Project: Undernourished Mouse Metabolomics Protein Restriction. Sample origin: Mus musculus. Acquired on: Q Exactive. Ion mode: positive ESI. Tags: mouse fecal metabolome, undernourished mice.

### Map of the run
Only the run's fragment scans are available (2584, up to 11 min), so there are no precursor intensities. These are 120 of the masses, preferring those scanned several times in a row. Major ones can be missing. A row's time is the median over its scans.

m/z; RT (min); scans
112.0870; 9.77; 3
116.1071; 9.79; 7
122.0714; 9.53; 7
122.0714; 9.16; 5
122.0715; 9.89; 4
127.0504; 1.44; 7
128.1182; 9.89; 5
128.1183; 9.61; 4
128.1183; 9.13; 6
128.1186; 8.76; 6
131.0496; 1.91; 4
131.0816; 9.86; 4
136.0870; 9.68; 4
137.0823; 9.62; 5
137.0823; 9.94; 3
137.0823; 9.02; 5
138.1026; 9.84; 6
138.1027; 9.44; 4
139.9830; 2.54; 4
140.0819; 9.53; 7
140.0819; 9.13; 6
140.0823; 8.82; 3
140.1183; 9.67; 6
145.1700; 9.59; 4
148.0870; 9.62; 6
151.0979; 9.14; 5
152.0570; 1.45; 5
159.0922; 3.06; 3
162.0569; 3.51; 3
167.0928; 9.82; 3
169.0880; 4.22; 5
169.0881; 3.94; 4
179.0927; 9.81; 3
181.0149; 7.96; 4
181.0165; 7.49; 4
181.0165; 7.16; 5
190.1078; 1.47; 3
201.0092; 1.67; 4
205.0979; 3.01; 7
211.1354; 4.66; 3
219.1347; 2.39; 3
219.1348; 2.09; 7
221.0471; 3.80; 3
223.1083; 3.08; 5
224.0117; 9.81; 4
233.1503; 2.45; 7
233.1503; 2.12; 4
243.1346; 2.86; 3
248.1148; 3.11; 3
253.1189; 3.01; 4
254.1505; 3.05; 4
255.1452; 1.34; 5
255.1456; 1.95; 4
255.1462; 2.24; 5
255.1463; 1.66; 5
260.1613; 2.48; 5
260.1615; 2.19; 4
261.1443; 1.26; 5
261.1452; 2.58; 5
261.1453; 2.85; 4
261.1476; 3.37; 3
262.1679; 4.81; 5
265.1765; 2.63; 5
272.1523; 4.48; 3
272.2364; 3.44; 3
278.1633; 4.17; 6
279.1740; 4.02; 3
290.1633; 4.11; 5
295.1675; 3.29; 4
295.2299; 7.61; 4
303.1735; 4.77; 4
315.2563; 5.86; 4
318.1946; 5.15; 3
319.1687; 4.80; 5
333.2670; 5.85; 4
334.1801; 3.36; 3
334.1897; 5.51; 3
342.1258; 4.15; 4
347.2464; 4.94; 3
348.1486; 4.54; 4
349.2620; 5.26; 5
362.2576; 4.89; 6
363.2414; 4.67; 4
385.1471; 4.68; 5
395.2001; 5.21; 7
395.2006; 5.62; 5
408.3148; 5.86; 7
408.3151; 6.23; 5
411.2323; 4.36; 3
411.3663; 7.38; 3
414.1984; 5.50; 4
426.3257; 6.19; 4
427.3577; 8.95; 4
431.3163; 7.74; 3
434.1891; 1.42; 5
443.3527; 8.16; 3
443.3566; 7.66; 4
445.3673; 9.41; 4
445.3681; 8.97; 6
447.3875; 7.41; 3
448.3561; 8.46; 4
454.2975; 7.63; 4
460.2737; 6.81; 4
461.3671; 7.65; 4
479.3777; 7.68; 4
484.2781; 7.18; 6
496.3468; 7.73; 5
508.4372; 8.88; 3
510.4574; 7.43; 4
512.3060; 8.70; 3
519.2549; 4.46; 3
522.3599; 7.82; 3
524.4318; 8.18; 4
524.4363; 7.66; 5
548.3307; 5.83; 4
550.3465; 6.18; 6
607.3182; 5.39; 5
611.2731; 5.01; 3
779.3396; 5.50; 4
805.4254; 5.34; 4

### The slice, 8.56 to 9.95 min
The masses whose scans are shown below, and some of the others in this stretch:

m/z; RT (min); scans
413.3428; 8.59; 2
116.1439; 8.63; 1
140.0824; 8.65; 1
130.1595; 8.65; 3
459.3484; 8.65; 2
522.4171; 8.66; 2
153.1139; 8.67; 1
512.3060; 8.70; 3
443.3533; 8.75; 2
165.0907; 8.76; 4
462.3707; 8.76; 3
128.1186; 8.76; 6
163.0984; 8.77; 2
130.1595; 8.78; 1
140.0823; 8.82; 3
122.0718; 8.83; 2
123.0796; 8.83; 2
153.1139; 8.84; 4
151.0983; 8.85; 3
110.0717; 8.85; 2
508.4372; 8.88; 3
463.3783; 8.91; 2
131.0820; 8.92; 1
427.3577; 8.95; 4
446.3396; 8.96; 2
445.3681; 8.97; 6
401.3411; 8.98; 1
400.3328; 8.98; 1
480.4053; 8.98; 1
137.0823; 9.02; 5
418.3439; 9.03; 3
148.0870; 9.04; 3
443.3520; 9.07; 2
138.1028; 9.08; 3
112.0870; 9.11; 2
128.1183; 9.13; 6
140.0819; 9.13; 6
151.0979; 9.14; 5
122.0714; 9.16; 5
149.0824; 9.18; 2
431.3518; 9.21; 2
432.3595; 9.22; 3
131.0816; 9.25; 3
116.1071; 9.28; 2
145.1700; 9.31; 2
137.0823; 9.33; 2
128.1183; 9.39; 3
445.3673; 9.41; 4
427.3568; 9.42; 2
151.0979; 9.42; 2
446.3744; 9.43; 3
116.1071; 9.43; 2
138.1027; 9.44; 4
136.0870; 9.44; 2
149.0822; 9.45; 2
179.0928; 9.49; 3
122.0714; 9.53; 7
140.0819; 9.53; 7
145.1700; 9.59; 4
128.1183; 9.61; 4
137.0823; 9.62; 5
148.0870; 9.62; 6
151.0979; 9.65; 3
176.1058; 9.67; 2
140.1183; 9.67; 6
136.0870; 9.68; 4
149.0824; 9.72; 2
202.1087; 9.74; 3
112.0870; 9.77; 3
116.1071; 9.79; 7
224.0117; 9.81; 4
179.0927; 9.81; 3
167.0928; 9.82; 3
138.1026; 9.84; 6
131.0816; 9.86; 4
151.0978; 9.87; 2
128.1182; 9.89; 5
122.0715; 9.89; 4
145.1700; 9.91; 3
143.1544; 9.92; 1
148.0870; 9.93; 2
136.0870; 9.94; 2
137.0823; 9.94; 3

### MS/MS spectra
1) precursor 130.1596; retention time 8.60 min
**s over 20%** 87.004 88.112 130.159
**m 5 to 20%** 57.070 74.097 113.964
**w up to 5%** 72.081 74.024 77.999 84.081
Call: Ion formula C8H20N+; adduct and structure open. Likely class: Organonitrogen compounds.
Peak assignments:
  57.070 = C4H9+ (C4H11N lost)
  72.081 = C4H10N+ (C4H10 lost)
  74.097 = C4H12N+ (C4H8 lost)
  88.112 = C5H14N+ (C3H6 lost)
  130.159 = C8H20N+ precursor

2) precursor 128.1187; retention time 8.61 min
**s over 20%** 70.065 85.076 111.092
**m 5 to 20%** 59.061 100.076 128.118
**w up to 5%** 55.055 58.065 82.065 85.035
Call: Likely formula C6H13N3 ([M+H]+, ion C6H14N3+).
Peak assignments:
  59.061 = C2H7N2+ (C4H7N lost)
  70.065 = C4H8N+ (C2H6N2 lost)
  82.065 = C5H8N+ (CH6N2 lost)
  85.076 = C4H9N2+ (C2H5N lost)
  111.092 = C6H11N2+ (NH3 lost)
  128.118 = C6H14N3+ precursor
Structure candidates for C6H13N3 [M+H]+, most likely first:
  2-(2-methyl-4,5-dihydroimidazol-1-yl)ethanamine, CC1=NCCN1CCN: 0.23
  (2-methyl-1,4,5,6-tetrahydropyrimidin-6-yl)methanamine, CC1=NCCC(CN)N1: 0.06
  2,6-dimethyl-1,4,5,6-tetrahydropyrimidin-4-amine, CC1=NC(N)CC(C)N1: 0.04
  other: 0.67

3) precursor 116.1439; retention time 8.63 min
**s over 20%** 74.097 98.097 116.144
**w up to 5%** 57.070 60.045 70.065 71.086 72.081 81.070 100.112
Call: Likely formula C7H17N ([M+H]+, ion C7H18N+). Likely class: Organonitrogen compounds.
Peak assignments:
  57.070 = C4H9+ (C3H9N lost)
  72.081 = C4H10N+ (C3H8 lost)
  74.097 = C4H12N+ (C3H6 lost)
  100.112 = C6H14N+ (CH4 lost)
  116.144 = C7H18N+ precursor
Structure candidates for C7H17N [M+H]+, most likely first:
  N,N-diethylpropan-2-amine, CCN(CC)C(C)C: 0.10
  CCCN(CC)CC: 0.06
  other: 0.84

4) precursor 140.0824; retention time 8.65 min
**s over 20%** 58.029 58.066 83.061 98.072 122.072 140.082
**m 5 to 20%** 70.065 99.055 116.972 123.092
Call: Ion formula C6H10N3O+; adduct and structure open.
Peak assignments:
  58.029 = C2H4NO+ (C4H6N2 lost)
  58.066 = C3H8N+ (C3H2N2O lost)
  70.065 = C4H8N+ (C2H2N2O lost)
  83.061 = C4H7N2+ (C2H3NO lost)
  98.072 = C4H8N3+ (C2H2O lost)
  99.055 = C4H7N2O+ (C2H3N lost)
  122.072 = C6H8N3+ (H2O lost)
  140.082 = C6H10N3O+ precursor

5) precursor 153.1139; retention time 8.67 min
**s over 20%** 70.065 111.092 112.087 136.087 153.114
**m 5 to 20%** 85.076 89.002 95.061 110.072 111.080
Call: Ion formula C7H13N4+; adduct and structure open.
Peak assignments:
  70.065 = C4H8N+ (C3H5N3 lost)
  85.076 = C4H9N2+ (C3H4N2 lost)
  95.061 = C5H7N2+ (C2H6N2 lost)
  110.072 = C5H8N3+ (C2H5N lost)
  111.092 = C6H11N2+ (CH2N2 lost)
  112.087 = C5H10N3+ (C2H3N lost)
  136.087 = C7H10N3+ (NH3 lost)
  153.114 = C7H13N4+ precursor

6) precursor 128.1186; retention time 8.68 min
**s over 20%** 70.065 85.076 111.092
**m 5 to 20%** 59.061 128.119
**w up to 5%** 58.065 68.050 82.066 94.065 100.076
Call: Likely formula C6H13N3 ([M+H]+, ion C6H14N3+).
Peak assignments:
  59.061 = C2H7N2+ (C4H7N lost)
  70.065 = C4H8N+ (C2H6N2 lost)
  85.076 = C4H9N2+ (C2H5N lost)
  111.092 = C6H11N2+ (NH3 lost)
  128.119 = C6H14N3+ precursor
Structure candidates for C6H13N3 [M+H]+, most likely first:
  2-(2-methyl-4,5-dihydroimidazol-1-yl)ethanamine, CC1=NCCN1CCN: 0.23
  (2-methyl-1,4,5,6-tetrahydropyrimidin-6-yl)methanamine, CC1=NCCC(CN)N1: 0.06
  2,6-dimethyl-1,4,5,6-tetrahydropyrimidin-4-amine, CC1=NC(N)CC(C)N1: 0.04
  other: 0.67

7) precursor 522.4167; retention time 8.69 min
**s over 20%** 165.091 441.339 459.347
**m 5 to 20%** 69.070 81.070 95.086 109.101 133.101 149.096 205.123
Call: Likely formula C31H52O5 ([M+NH4]+, ion C31H56NO5+). Likely class: Prenol lipids.
Peak assignments:
  69.070 = C5H9+
  81.070 = C6H9+
  95.086 = C7H11+
  109.101 = C8H13+
  133.101 = C10H13+
  149.096 = C10H13O+
  165.091 = C10H13O2+
  205.123 = C13H17O2+
  441.339 = C29H45O3+
  459.347 = C29H47O4+

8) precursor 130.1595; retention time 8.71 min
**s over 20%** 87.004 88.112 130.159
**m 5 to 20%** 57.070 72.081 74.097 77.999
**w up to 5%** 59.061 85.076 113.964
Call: Ion formula C8H20N+; adduct and structure open. Likely class: Organonitrogen compounds.
Peak assignments:
  57.070 = C4H9+ (C4H11N lost)
  72.081 = C4H10N+ (C4H10 lost)
  74.097 = C4H12N+ (C4H8 lost)
  88.112 = C5H14N+ (C3H6 lost)
  130.159 = C8H20N+ precursor

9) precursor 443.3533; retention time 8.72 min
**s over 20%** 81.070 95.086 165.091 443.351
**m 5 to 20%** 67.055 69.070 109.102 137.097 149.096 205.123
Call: Ion formula C29H47O3+; adduct and structure open. Likely class: Prenol lipids.
Peak assignments:
  67.055 = C5H7+
  69.070 = C5H9+
  81.070 = C6H9+
  95.086 = C7H11+
  109.102 = C8H13+
  137.097 = C9H13O+
  149.096 = C10H13O+
  165.091 = C10H13O2+
  205.123 = C13H17O2+
  443.351 = C29H47O3+ precursor

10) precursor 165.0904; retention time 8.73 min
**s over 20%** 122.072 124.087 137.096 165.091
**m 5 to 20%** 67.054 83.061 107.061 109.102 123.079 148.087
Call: Ion formula C10H13O2+; adduct and structure open. This scan alone may not settle the call.
Peak assignments:
  67.054 = C5H7+ (C5H6O2 lost)
  109.102 = C8H13+ (C2O2 lost)
  123.079 = C8H11O+ (C2H2O lost)
  137.096 = C9H13O+ (CO lost)
  165.091 = C10H13O2+ precursor

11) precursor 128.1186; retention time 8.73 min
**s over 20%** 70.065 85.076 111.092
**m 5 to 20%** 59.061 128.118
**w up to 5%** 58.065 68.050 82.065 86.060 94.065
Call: Likely formula C6H13N3 ([M+H]+, ion C6H14N3+).
Peak assignments:
  59.061 = C2H7N2+ (C4H7N lost)
  70.065 = C4H8N+ (C2H6N2 lost)
  85.076 = C4H9N2+ (C2H5N lost)
  111.092 = C6H11N2+ (NH3 lost)
  128.118 = C6H14N3+ precursor
Structure candidates for C6H13N3 [M+H]+, most likely first:
  2-(2-methyl-4,5-dihydroimidazol-1-yl)ethanamine, CC1=NCCN1CCN: 0.23
  (2-methyl-1,4,5,6-tetrahydropyrimidin-6-yl)methanamine, CC1=NCCC(CN)N1: 0.06
  2,6-dimethyl-1,4,5,6-tetrahydropyrimidin-4-amine, CC1=NC(N)CC(C)N1: 0.04
  other: 0.67

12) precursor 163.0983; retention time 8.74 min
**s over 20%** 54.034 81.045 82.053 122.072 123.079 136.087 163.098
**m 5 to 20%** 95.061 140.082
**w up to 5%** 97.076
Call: Ion formula C8H11N4+; adduct and structure open.
Peak assignments:
  54.034 = C3H4N+
  81.045 = C4H5N2+ (C4H6N2 lost)
  95.061 = C5H7N2+ (C3H4N2 lost)
  97.076 = C5H9N2+ (C3H2N2 lost)
  122.072 = C6H8N3+ (C2H3N lost)
  136.087 = C7H10N3+ (HCN lost)
  163.098 = C8H11N4+ precursor

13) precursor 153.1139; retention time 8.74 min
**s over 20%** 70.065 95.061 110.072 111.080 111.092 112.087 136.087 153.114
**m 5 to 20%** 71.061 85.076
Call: Ion formula C7H13N4+; adduct and structure open.
Peak assignments:
  70.065 = C4H8N+ (C3H5N3 lost)
  71.061 = C3H7N2+ (C4H6N2 lost)
  85.076 = C4H9N2+ (C3H4N2 lost)
  95.061 = C5H7N2+ (C2H6N2 lost)
  110.072 = C5H8N3+ (C2H5N lost)
  111.092 = C6H11N2+ (CH2N2 lost)
  112.087 = C5H10N3+ (C2H3N lost)
  136.087 = C7H10N3+ (NH3 lost)
  153.114 = C7H13N4+ precursor

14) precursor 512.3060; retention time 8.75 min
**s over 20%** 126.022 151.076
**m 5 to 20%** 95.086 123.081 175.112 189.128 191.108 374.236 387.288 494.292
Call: Likely formula C27H45NO6S ([M+H]+, ion C27H46NO6S+).
Peak assignments:
  95.086 = C7H11+
  123.081 = C8H11O+
  126.022 = C2H8NO3S+
  151.076 = C9H11O2+
  175.112 = C12H15O+
  189.128 = C13H17O+
  387.288 = C25H39O3+
  494.292 = C27H44NO5S+ (H2O lost)
Structure candidates for C27H45NO6S [M+H]+, most likely first:
  Cc1c(O)cc2c(c1C)OC(C)(CCCC(C)CCCC(C)CCC(=O)NCCS(=O)(=O)O)CC2 (in silico): 0.17
  other: 0.83

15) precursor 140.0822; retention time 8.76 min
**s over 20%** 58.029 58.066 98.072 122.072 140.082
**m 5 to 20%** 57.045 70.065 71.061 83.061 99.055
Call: Likely formula C6H9N3O ([M+H]+, ion C6H10N3O+). Likely class: Organonitrogen compounds.
Peak assignments:
  57.045 = C2H5N2+ (C4H5NO lost)
  58.029 = C2H4NO+ (C4H6N2 lost)
  58.066 = C3H8N+ (C3H2N2O lost)
  70.065 = C4H8N+ (C2H2N2O lost)
  71.061 = C3H7N2+ (C3H3NO lost)
  83.061 = C4H7N2+ (C2H3NO lost)
  98.072 = C4H8N3+ (C2H2O lost)
  99.055 = C4H7N2O+ (C2H3N lost)
  122.072 = C6H8N3+ (H2O lost)
  140.082 = C6H10N3O+ precursor

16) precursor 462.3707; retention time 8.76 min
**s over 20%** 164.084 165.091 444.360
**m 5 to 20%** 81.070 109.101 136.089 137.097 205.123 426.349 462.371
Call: Ranked ion formulas (unconfirmed): C27H48N3O3+, score 0.82; C25H53NO4P+, score 0.15. If right, neutral C27H47N3O3, [M+H]+. Assuming C27H48N3O3+: peaks explained: 444.360 C27H46N3O2+, 426.349 C27H44N3O+, 205.123 C13H17O2+, 165.091 C10H13O2+, 137.097 C9H13O+, 109.101 C8H13+, 81.070 C6H9+. Losses from the precursor: H2O to 444.360, 2 H2O to 426.349.

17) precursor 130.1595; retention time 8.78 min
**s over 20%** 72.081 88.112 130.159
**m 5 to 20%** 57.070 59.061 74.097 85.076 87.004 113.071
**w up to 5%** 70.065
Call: Ion formula C8H20N+; adduct and structure open.
Peak assignments:
  57.070 = C4H9+ (C4H11N lost)
  72.081 = C4H10N+ (C4H10 lost)
  74.097 = C4H12N+ (C4H8 lost)
  88.112 = C5H14N+ (C3H6 lost)
  130.159 = C8H20N+ precursor

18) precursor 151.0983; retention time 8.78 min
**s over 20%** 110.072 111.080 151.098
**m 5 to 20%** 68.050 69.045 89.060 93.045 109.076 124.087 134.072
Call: Ion formula C7H11N4+; adduct and structure open.
Peak assignments:
  68.050 = C4H6N+ (C3H5N3 lost)
  69.045 = C3H5N2+ (C4H6N2 lost)
  93.045 = C5H5N2+ (C2H6N2 lost)
  109.076 = C6H9N2+ (CH2N2 lost)
  110.072 = C5H8N3+ (C2H3N lost)
  124.087 = C6H10N3+ (HCN lost)
  134.072 = C7H8N3+ (NH3 lost)
  151.098 = C7H11N4+ precursor

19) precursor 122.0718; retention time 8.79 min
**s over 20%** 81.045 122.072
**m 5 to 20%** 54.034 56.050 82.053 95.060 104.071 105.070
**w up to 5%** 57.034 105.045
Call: Elutes with scan 15, and the two masses fit one molecule, C6H9N3O, as [M+H]+ there and [M+H-H2O]+ here. Without that clue: Losses from the precursor: HCN to 95.060. Low-mass fragments fit 57.034 C3H5O+, 54.034 C3H4N+.

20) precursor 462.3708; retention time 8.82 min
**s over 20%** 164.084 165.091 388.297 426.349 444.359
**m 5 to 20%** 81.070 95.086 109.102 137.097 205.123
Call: Ranked ion formulas (unconfirmed): C27H48N3O3+, score 0.72; C25H53NO4P+, score 0.22. If right, neutral C27H47N3O3, [M+H]+. Assuming C27H48N3O3+: peaks explained: 444.359 C27H46N3O2+, 426.349 C27H44N3O+, 388.297 C23H38N3O2+, 205.123 C13H17O2+, 165.091 C10H13O2+, 137.097 C9H13O+, 109.102 C8H13+, 95.086 C7H11+, 81.070 C6H9+. Losses from the precursor: H2O to 444.359, 2 H2O to 426.349.

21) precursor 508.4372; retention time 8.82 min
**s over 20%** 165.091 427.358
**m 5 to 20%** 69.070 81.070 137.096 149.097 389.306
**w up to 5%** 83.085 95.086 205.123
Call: Likely formula C31H54O4 ([M+NH4]+, ion C31H58NO4+).
Peak assignments:
  69.070 = C5H9+
  81.070 = C6H9+
  83.085 = C6H11+
  95.086 = C7H11+
  137.096 = C9H13O+
  149.097 = C10H13O+
  165.091 = C10H13O2+
  427.358 = C29H47O2+

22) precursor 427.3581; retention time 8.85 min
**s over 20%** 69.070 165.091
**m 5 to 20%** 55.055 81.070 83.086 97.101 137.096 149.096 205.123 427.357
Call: Likely formula C29H46O2 ([M+H]+, ion C29H47O2+). Likely class: Prenol lipids.
Peak assignments:
  55.055 = C4H7+
  69.070 = C5H9+
  81.070 = C6H9+
  83.086 = C6H11+
  97.101 = C7H13+
  137.096 = C9H13O+
  149.096 = C10H13O+
  165.091 = C10H13O2+
  205.123 = C13H17O2+
  427.357 = C29H47O2+ precursor
Structure candidates for C29H46O2 [M+H]+, most likely first:
  CC(C)=CCCC(C)=CCCC(C)CCCC1(C)CCc2c(C)c(O)c(C)c(C)c2O1: 0.49
  other: 0.51

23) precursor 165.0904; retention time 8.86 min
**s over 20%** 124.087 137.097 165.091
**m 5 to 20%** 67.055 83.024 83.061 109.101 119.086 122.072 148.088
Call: Tentatively Duroquinone, CC1=C(C)C(=O)C(C)=C(C)C1=O (C10H12O2, [M+H]+). This scan alone may not settle the call.
Peak assignments:
  67.055 = C5H7+ (C5H6O2 lost)
  109.101 = C8H13+ (C2O2 lost)
  119.086 = C9H11+ (CH2O2 lost)
  137.097 = C9H13O+ (CO lost)
  165.091 = C10H13O2+ precursor
Structure candidates for C10H12O2 [M+H]+, most likely first:
  Duroquinone, CC1=C(C)C(=O)C(C)=C(C)C1=O: 0.53
  other: 0.47

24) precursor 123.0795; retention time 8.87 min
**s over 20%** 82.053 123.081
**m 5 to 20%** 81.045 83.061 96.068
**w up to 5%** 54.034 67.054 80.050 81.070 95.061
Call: Tentative composition C8H11O+. This scan alone may not settle the call.

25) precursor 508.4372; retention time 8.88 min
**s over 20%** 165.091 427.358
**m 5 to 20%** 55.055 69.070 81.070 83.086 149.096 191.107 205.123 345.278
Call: Likely formula C31H54O4 ([M+NH4]+, ion C31H58NO4+).
Peak assignments:
  55.055 = C4H7+
  69.070 = C5H9+
  81.070 = C6H9+
  83.086 = C6H11+
  149.096 = C10H13O+
  165.091 = C10H13O2+
  191.107 = C12H15O2+
  205.123 = C13H17O2+
  427.358 = C29H47O2+

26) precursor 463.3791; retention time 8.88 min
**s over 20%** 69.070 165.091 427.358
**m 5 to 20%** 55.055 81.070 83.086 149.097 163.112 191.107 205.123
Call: Tentatively Cc1c(C)c2c(c(C)c1O)CCC(C)(CCCC(C)CCCC(C)(O)CCCC(C)(C)O)O2 or a related isomer (C29H50O4, [M+H]+).
Peak assignments:
  55.055 = C4H7+
  69.070 = C5H9+
  81.070 = C6H9+
  83.086 = C6H11+
  149.097 = C10H13O+
  163.112 = C11H15O+
  165.091 = C10H13O2+
  191.107 = C12H15O2+
  205.123 = C13H17O2+
  427.358 = C29H47O2+ (2 H2O lost)
Structure candidates for C29H50O4 [M+H]+, most likely first:
  Cc1c(C)c2c(c(C)c1O)CCC(C)(CCCC(C)CCCC(C)(O)CCCC(C)(C)O)O2: 0.15
  Cc1c(C)c2c(c(C)c1O)CCC(C)(CCCC(C)CC(O)CC(C)CCCC(C)(C)O)O2: 0.05
  other: 0.80

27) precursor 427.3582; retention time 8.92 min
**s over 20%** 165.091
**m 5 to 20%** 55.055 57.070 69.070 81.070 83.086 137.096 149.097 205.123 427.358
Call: Appears at about the same time as scan 26, and the two masses fit one molecule, C29H50O4, as [M+H]+ there and [M+H-2H2O]+ here. So this ion is probably C29H47O2+.
Peak assignments:
  55.055 = C4H7+
  57.070 = C4H9+
  69.070 = C5H9+
  81.070 = C6H9+
  83.086 = C6H11+
  137.096 = C9H13O+
  149.097 = C10H13O+
  165.091 = C10H13O2+
  205.123 = C13H17O2+
  427.358 = C29H47O2+ precursor
Structure candidates for C29H46O2 [M+H]+, most likely first:
  CC(C)=CCCC(C)=CCCC(C)CCCC1(C)CCc2c(C)c(O)c(C)c(C)c2O1: 0.49
  other: 0.51

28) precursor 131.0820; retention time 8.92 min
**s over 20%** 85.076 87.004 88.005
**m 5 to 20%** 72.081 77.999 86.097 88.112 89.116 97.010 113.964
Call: Likely formula C5H10N2O2 ([M+H]+, ion C5H11N2O2+).

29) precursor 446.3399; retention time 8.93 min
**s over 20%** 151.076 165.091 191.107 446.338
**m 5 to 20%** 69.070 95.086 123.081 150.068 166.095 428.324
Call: Ranked ion formulas (unconfirmed): C26H44N3O3+, score 0.51. If right, neutral C26H43N3O3, [M+H]+. Assuming C26H44N3O3+: assigned ions: 428.324 C26H42N3O2+, 191.107 C12H15O2+, 165.091 C10H13O2+, 151.076 C9H11O2+, 123.081 C8H11O+, 95.086 C7H11+, 69.070 C5H9+.

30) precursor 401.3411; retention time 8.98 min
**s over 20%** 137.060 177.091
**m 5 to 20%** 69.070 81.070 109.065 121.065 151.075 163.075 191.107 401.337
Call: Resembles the [M+H]+ spectrum of delta-Tocopherol (Cc1cc(O)cc2c1OC(C)(CCCC(C)CCCC(C)CCCC(C)C)CC2, m/z 403.3571); the precursor differs by -H2. Likely C27H44O2, observed as [M+H]+. Probably two fewer hydrogens (one more ring or double bond); the site is not known. Treat the relationship as a lead only.
Peak assignments:
  69.070 = C5H9+
  81.070 = C6H9+
  109.065 = C7H9O+
  121.065 = C8H9O+
  137.060 = C8H9O2+
  151.075 = C9H11O2+
  163.075 = C10H11O2+
  177.091 = C11H13O2+
  191.107 = C12H15O2+

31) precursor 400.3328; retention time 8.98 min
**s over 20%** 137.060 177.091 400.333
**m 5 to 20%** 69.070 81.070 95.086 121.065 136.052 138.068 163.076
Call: Level 4: C27H44O2+.
Peak assignments:
  69.070 = C5H9+
  81.070 = C6H9+
  95.086 = C7H11+
  121.065 = C8H9O+
  137.060 = C8H9O2+
  163.076 = C10H11O2+
  177.091 = C11H13O2+
  400.333 = C27H44O2+ precursor

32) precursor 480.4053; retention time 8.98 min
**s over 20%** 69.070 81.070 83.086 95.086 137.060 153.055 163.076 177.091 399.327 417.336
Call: Tentative composition C29H54NO4+. This ion alone may not settle the call.
Peak assignments:
  69.070 = C5H9+
  81.070 = C6H9+
  83.086 = C6H11+
  95.086 = C7H11+
  137.060 = C8H9O2+
  153.055 = C8H9O3+
  163.076 = C10H11O2+
  177.091 = C11H13O2+
  399.327 = C27H43O2+
  417.336 = C27H45O3+

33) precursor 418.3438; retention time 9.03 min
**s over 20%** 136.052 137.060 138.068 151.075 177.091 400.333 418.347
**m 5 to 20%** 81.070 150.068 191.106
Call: Tentative composition C27H45O3+. The selected precursor is its M+1 isotope peak.

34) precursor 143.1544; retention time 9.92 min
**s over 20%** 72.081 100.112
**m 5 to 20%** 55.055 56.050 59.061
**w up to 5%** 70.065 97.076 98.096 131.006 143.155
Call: Ion formula C8H19N2+; adduct and structure open.
Peak assignments:
  55.055 = C4H7+ (C4H12N2 lost)
  56.050 = C3H6N+ (C5H13N lost)
  59.061 = C2H7N2+ (C6H12 lost)
  72.081 = C4H10N+ (C4H9N lost)
  100.112 = C6H14N+ (C2H5N lost)
  143.155 = C8H19N2+ precursor

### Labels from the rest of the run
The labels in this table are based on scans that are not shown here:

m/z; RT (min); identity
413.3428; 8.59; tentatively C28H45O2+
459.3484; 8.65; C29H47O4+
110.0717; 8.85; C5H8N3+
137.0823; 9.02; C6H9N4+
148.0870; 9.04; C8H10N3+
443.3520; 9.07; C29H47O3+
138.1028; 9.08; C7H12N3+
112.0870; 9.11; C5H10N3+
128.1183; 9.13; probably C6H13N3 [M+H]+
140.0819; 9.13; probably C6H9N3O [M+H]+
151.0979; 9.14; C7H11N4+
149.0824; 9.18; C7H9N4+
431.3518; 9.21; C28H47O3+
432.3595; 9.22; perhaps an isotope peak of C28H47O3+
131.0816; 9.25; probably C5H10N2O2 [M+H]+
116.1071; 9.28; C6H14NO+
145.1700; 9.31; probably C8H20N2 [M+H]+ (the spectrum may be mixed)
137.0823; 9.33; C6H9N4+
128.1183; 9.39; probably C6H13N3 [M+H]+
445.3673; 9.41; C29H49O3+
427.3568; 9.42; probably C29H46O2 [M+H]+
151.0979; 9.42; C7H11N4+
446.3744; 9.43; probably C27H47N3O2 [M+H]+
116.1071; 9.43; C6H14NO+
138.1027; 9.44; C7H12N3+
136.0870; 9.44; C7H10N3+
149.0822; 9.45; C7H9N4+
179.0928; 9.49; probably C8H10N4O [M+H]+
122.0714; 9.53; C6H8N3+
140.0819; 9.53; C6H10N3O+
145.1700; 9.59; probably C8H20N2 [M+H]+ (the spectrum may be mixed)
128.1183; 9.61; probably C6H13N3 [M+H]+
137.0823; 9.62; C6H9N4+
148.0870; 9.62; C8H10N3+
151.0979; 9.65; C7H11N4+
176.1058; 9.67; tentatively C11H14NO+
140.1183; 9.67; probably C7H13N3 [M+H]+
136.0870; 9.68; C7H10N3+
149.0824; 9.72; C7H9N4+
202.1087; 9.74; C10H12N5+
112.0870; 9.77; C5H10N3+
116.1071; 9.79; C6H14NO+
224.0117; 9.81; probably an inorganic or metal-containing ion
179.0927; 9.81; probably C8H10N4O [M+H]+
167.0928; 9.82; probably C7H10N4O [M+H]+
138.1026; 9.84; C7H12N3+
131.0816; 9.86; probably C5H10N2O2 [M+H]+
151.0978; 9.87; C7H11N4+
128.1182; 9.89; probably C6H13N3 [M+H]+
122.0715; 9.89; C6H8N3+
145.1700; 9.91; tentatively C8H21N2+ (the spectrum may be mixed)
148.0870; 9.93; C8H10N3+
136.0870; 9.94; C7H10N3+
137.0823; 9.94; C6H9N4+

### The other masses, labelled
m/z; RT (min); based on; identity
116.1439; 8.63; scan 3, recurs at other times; probably C7H17N [M+H]+ (perhaps background, or a peak's tail)
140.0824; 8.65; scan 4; C6H10N3O+
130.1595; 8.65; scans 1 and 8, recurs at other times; C8H20N+ (perhaps background, or a peak's tail)
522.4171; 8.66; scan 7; probably C31H52O5 [M+NH4]+
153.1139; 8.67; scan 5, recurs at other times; C7H13N4+ (perhaps background, or a peak's tail)
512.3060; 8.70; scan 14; probably C27H45NO6S [M+H]+
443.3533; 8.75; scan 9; C29H47O3+
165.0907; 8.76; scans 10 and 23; tentatively Duroquinone, C10H12O2 [M+H]+
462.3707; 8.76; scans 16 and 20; not assigned
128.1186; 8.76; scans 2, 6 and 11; probably C6H13N3 [M+H]+
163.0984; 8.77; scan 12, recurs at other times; C8H11N4+ (perhaps background, or a peak's tail)
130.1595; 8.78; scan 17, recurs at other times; C8H20N+ (perhaps background, or a peak's tail)
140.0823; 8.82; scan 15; probably C6H9N3O [M+H]+
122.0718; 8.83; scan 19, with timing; probably [M+H-H2O]+ of the molecule that gives 140.0823 (C6H9N3O)
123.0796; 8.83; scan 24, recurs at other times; tentatively C8H11O+ (perhaps background, or a peak's tail)
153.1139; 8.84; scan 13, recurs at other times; C7H13N4+ (perhaps background, or a peak's tail)
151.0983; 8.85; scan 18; C7H11N4+
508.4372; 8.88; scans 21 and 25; probably C31H54O4 [M+NH4]+
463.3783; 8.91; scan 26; tentatively Cc1c(C)c2c(c(C)c1O)CCC(C)(CCCC(C)CCCC(C)(O)CCCC(C)(C)O)O2 or an isomer, C29H50O4 [M+H]+
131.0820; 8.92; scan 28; probably C5H10N2O2 [M+H]+
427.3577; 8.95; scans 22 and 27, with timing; probably [M+H-2H2O]+ of the molecule that gives 463.3783 (C29H50O4)
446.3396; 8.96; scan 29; not assigned
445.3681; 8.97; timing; probably [M+H-H2O]+ of the molecule that gives 463.3783 (C29H50O4)
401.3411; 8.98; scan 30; probably C27H44O2 [M+H]+
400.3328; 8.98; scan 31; C27H44O2+
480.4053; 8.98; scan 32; tentatively C29H54NO4+
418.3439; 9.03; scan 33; perhaps an isotope peak of C27H45O3+
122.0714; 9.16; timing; probably [M+H-H2O]+ of the molecule that gives 140.0819 (C6H9N3O)
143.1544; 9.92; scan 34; C8H19N2+

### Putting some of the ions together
- At 8.82 min, 2 masses probably come from one molecule, C6H9N3O: 140.0823 [M+H]+ and 122.0718 [M+H-H2O]+.
- At 8.91 min, 3 masses probably come from one molecule, tentatively Cc1c(C)c2c(c(C)c1O)CCC(C)(CCCC(C)CCCC(C)(O)CCCC(C)(C)O)O2 or an isomer (C29H50O4): 463.3783 [M+H]+, 445.3681 [M+H-H2O]+ and 427.3577 [M+H-2H2O]+.
- At 9.13 min, 2 masses probably come from one molecule, C6H9N3O: 140.0819 [M+H]+ and 122.0714 [M+H-H2O]+.